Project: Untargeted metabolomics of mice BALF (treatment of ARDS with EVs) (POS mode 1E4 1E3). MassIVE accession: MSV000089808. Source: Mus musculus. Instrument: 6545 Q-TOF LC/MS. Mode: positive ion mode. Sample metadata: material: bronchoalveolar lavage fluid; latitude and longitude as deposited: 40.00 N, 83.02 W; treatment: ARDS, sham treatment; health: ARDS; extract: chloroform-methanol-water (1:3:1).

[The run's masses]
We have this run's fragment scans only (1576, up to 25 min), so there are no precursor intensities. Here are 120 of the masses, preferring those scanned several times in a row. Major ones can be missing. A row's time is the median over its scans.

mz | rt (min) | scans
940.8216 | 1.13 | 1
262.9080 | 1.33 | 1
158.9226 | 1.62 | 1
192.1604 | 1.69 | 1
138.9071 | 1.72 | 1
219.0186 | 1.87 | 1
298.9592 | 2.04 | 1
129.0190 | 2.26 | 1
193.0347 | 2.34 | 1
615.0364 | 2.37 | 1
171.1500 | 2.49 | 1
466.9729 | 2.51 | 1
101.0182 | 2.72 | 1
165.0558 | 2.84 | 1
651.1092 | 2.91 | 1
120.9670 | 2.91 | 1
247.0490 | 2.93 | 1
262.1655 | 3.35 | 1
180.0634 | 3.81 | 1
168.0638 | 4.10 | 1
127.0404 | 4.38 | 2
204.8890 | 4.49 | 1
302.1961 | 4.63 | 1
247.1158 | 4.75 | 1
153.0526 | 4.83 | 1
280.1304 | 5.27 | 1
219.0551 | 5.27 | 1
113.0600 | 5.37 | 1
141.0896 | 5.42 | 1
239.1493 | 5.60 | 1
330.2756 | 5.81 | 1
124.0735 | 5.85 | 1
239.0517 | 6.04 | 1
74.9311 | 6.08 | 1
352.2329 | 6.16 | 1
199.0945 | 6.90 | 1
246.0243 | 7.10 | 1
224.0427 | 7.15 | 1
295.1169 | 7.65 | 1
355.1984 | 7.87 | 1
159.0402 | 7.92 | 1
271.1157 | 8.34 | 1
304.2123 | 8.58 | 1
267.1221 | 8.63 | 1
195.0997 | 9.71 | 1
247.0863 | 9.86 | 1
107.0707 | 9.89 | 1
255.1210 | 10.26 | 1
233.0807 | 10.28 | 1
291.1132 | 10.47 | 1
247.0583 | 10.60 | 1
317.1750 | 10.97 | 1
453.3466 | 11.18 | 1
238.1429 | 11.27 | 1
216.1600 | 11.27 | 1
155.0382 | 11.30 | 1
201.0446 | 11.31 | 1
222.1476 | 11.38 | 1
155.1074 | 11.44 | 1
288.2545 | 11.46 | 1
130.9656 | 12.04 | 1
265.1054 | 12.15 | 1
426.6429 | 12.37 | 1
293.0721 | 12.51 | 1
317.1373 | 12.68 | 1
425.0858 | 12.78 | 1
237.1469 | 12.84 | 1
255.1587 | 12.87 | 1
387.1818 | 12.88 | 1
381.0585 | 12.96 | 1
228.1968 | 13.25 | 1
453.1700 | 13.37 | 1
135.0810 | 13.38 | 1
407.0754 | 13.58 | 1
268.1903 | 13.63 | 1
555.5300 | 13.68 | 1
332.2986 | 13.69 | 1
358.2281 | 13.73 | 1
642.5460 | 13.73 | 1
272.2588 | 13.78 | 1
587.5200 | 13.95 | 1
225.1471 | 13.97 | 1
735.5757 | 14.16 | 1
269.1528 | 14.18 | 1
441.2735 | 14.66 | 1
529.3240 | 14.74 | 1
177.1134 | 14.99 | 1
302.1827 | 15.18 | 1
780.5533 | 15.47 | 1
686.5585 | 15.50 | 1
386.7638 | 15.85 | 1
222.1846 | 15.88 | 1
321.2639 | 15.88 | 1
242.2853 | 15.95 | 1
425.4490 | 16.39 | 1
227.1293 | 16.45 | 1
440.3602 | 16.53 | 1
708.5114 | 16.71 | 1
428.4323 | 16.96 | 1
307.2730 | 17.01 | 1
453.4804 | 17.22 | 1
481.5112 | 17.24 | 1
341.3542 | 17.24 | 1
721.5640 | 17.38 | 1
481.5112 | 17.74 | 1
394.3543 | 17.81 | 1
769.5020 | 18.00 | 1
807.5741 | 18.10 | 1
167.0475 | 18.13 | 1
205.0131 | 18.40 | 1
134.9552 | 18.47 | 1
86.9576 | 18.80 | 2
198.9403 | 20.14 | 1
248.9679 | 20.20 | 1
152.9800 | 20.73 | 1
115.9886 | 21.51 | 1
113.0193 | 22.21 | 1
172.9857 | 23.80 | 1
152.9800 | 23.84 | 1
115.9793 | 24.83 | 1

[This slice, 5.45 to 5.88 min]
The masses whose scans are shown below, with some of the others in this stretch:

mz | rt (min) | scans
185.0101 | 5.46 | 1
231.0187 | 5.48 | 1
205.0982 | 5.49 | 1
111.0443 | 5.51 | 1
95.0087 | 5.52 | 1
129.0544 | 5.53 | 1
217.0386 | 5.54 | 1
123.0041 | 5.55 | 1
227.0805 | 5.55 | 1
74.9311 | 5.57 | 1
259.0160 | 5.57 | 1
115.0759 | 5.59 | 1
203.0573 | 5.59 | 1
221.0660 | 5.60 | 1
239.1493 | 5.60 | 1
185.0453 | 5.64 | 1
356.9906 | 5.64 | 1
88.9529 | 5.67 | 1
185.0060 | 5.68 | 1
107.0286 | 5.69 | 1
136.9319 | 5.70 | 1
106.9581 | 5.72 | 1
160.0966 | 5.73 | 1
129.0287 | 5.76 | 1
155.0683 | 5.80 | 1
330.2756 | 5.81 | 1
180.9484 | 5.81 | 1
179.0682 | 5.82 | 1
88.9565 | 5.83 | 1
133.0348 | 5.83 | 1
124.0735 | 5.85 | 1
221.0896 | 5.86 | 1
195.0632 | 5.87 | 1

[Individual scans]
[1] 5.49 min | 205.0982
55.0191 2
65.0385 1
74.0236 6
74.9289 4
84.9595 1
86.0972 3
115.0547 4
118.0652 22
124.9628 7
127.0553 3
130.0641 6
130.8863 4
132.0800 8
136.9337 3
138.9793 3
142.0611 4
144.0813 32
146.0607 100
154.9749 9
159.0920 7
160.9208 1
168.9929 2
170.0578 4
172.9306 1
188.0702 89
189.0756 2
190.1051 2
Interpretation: [M+H]+, C11H12N2O2, C(N)(Cc1c[nH]c2ccccc12)C(=O)O, Tryptophan [level 2] Could also be O=C(O)CNCc1c[nH]c2ccccc12. Belongs to Organoheterocyclic compounds / Indoles and derivatives.
Peaks:
- 188.0702: C11H10NO2+ (NH3 lost)
- 159.0920: C10H11N2+ (CH2O2 lost)
- 146.0607: C9H8NO+ (C2H5NO lost)
- 144.0813: C10H10N+ (CH3NO2 lost)
- 132.0800: C9H10N+ (C2H3NO2 lost)
- 118.0652: C8H8N+ (C3H5NO2 lost)
- 115.0547: C9H7+ (C2H6N2O2 lost)
- 74.0236: C2H4NO2+

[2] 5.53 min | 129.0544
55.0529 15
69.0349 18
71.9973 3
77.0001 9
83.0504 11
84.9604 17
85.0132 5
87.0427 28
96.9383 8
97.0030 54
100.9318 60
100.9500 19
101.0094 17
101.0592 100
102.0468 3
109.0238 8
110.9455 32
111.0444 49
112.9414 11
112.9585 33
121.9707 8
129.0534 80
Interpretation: Tentative composition C6H9O3+. Another ion of the same compound would help confirm this.

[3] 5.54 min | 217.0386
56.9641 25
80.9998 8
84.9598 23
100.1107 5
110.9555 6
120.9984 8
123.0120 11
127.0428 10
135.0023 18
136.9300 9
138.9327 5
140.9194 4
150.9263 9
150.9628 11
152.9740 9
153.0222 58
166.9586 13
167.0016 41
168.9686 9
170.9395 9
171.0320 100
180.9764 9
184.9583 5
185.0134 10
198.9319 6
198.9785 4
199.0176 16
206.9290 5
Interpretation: Ion C8H10ClN2O3+, likely [M+H]+ of C8H9ClN2O3; structure open. Estimated probability 0.73.
Peaks:
- 171.0320: C7H8ClN2O+ (CH2O2 lost)
- 167.0016: C7H4ClN2O+
- 153.0222: C7H6ClN2+ (CH2O2 + H2O lost)

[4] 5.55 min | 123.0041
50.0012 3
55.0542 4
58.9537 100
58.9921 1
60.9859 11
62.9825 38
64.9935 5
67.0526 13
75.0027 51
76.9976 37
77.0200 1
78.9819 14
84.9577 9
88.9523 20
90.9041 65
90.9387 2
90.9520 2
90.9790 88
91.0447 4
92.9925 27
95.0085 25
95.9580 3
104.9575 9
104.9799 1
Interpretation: Likely inorganic or metal-containing ion. This scan alone may not settle the call. Estimated probability 0.78.

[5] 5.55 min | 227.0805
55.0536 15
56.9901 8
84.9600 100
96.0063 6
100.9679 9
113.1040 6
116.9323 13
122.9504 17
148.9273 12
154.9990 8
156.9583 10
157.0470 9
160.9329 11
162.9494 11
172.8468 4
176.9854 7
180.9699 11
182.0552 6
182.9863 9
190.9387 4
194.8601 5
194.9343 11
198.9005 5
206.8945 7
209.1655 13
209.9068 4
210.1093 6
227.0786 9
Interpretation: Comes out with scan 1, and the two masses fit one molecule, C11H12N2O2, as [M+H]+ there and [M+Na]+ here. That would make the ion C11H12N2NaO2+.

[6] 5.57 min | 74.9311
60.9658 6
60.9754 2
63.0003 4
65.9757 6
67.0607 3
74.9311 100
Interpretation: Likely inorganic or metal-containing ion. Estimated probability 0.65.

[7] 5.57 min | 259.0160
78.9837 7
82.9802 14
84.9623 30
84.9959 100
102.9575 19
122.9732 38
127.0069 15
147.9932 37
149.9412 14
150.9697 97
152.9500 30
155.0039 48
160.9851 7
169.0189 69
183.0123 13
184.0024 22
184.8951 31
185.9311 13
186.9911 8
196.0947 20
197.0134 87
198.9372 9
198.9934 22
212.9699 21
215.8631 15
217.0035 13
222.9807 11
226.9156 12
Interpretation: Precursor loses C2H2O to 217.0035, C2H4O2 to 198.9934.

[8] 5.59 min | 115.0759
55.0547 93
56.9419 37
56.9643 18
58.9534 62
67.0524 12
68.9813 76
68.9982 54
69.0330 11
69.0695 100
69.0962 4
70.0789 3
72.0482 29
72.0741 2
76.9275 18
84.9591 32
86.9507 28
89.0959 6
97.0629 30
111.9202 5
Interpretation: Tentative composition C6H11O2+. The call may need more than this one scan. Some main peaks are unassigned, so the spectrum may be mixed.

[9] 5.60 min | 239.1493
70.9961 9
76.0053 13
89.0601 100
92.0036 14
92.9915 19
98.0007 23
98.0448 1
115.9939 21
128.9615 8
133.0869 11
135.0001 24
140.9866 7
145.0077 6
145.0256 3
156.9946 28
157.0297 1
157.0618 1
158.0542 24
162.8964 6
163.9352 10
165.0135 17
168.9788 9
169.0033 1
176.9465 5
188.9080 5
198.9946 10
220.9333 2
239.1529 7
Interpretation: [M+H]+ of C10H22O6; best candidate, uncertain: pentaethylene glycol, OCCOCCOCCOCCOCCO. Some main peaks are unassigned, so the spectrum may be mixed.

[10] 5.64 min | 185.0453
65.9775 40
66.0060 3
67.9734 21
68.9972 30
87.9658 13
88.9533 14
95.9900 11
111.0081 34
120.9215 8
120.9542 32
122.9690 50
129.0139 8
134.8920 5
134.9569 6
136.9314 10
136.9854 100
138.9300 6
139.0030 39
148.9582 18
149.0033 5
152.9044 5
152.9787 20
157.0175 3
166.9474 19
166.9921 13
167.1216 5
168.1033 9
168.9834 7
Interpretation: Tentative composition C8H9O5+. This scan alone may not settle the call. Some main peaks are unassigned, so the spectrum may be mixed.

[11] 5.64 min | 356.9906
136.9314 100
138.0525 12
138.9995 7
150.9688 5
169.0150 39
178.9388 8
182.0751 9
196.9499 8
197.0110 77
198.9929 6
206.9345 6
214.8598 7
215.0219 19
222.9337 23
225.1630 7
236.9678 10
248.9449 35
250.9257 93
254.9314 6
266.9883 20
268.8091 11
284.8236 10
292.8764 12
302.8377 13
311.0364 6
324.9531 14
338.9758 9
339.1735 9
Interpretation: Likely inorganic or metal-containing ion. Estimated probability 0.65.

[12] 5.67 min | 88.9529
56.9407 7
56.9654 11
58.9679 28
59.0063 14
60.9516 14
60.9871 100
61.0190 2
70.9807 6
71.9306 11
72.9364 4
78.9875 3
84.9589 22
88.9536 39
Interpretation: Likely inorganic or metal-containing ion. Estimated probability 0.80.

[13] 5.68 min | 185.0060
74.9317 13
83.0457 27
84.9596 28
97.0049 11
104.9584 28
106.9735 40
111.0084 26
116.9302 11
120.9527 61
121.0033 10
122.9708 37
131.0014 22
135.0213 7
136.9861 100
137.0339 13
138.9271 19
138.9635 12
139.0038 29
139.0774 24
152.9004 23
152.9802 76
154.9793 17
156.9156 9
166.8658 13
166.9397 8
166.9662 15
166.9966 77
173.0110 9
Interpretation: Likely inorganic or metal-containing ion. Estimated probability 0.80.

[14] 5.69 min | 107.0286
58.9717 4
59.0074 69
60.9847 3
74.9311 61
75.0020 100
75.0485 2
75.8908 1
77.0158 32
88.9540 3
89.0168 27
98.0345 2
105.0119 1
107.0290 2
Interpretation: Precursor loses H2O to 89.0168, CH4O to 75.0020.

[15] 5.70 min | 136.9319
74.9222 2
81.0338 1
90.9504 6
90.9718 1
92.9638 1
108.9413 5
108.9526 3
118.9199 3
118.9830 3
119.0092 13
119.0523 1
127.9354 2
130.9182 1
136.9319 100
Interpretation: Likely inorganic or metal-containing ion. Estimated probability 0.65.

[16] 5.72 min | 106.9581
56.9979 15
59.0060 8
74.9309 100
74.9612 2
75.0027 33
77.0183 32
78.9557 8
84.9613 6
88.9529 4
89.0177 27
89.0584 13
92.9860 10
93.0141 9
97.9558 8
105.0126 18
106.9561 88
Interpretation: Precursor loses CH4O to 74.9309.

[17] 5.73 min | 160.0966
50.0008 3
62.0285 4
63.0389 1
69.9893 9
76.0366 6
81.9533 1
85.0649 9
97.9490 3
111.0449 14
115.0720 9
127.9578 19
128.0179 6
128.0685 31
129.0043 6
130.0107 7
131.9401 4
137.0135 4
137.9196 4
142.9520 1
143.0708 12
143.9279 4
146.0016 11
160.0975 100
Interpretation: Tentative composition C7H14NO3+. This scan alone may not settle the call.

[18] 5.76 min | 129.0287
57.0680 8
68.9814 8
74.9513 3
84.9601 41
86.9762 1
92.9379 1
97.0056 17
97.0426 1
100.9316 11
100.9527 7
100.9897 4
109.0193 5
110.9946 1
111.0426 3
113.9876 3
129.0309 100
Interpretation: Likely inorganic or metal-containing ion. This scan alone may not settle the call. Estimated probability 0.78.

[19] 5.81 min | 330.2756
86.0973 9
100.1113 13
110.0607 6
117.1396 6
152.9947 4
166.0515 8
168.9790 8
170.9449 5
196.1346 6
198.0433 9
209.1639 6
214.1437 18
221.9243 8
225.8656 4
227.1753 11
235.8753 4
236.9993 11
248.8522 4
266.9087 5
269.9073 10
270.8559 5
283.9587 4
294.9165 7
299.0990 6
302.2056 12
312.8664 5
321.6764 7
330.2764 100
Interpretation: Unassigned.

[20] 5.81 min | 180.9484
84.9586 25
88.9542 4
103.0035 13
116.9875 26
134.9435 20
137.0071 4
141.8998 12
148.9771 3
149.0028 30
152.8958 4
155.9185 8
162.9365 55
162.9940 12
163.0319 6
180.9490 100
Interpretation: Likely inorganic or metal-containing ion. Estimated probability 0.80.

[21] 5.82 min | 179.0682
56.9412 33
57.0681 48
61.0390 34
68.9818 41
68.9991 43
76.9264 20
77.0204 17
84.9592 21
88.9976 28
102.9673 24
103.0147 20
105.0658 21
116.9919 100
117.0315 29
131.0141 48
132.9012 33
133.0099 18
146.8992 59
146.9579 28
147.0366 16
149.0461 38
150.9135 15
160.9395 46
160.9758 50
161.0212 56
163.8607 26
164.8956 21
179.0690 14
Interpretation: Unknown.

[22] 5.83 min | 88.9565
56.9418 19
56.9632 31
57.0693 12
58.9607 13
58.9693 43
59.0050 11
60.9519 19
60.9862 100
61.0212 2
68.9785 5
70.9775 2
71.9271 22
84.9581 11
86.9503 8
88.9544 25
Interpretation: Likely inorganic or metal-containing ion. Estimated probability 0.80.

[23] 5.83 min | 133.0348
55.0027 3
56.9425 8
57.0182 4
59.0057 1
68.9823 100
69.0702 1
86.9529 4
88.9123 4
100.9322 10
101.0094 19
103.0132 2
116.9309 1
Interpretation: Likely magnesium adduct ion: MgC3H9O4+. Estimated probability 0.74.

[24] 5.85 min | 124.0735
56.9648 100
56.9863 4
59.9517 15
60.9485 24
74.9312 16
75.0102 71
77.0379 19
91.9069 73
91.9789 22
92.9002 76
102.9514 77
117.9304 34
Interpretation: Tentative composition C5H11NNaO+. Another ion of the same compound would help confirm this. Some main peaks are unassigned, so the spectrum may be mixed.

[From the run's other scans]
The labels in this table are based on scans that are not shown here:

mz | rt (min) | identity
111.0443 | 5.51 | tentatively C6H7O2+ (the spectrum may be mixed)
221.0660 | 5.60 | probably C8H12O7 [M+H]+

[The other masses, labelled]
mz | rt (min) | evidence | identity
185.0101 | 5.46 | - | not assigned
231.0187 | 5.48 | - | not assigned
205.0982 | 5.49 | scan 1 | putatively Tryptophan or an isomer, C11H12N2O2 [M+H]+
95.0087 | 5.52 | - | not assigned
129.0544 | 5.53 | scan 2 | tentatively C6H9O3+
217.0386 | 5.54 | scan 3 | probably C8H9ClN2O3 [M+H]+
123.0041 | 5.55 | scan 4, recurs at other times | probably an inorganic or metal-containing ion (perhaps background, or a peak's tail)
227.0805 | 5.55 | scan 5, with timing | probably [M+Na]+ of the molecule that gives 205.0982 (putatively Tryptophan or an isomer)
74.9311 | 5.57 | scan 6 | probably an inorganic or metal-containing ion
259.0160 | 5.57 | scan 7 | not assigned
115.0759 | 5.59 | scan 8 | tentatively C6H11O2+ (the spectrum may be mixed)
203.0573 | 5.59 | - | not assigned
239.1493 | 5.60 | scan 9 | tentatively pentaethylene glycol, C10H22O6 [M+H]+ (the spectrum may be mixed), usually a lab contaminant
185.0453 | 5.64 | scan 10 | tentatively C8H9O5+ (the spectrum may be mixed)
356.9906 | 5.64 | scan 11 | probably an inorganic or metal-containing ion
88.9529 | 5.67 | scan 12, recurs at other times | probably an inorganic or metal-containing ion (perhaps background, or a peak's tail)
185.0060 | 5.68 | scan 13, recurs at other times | probably an inorganic or metal-containing ion (perhaps background, or a peak's tail)
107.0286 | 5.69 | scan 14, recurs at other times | not assigned (perhaps background, or a peak's tail)
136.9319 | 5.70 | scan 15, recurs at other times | probably an inorganic or metal-containing ion (perhaps background, or a peak's tail)
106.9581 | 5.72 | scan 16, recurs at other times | not assigned (perhaps background, or a peak's tail)
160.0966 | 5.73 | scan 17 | tentatively C7H14NO3+
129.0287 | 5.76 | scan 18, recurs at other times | probably an inorganic or metal-containing ion (perhaps background, or a peak's tail)
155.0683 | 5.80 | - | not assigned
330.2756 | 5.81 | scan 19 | not assigned
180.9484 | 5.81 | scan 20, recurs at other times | probably an inorganic or metal-containing ion (perhaps background, or a peak's tail)
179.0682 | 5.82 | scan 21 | not assigned
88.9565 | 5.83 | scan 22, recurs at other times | probably an inorganic or metal-containing ion (perhaps background, or a peak's tail)
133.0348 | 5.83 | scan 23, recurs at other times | probably a magnesium adduct ion (perhaps background, or a peak's tail)
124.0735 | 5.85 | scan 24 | tentatively C5H11NNaO+ (the spectrum may be mixed)
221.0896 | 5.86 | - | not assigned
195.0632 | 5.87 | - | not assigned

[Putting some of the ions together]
- At 5.49 min, 2 masses probably come from one molecule, putatively Tryptophan or an isomer (C11H12N2O2): 205.0982 [M+H]+ and 227.0805 [M+Na]+.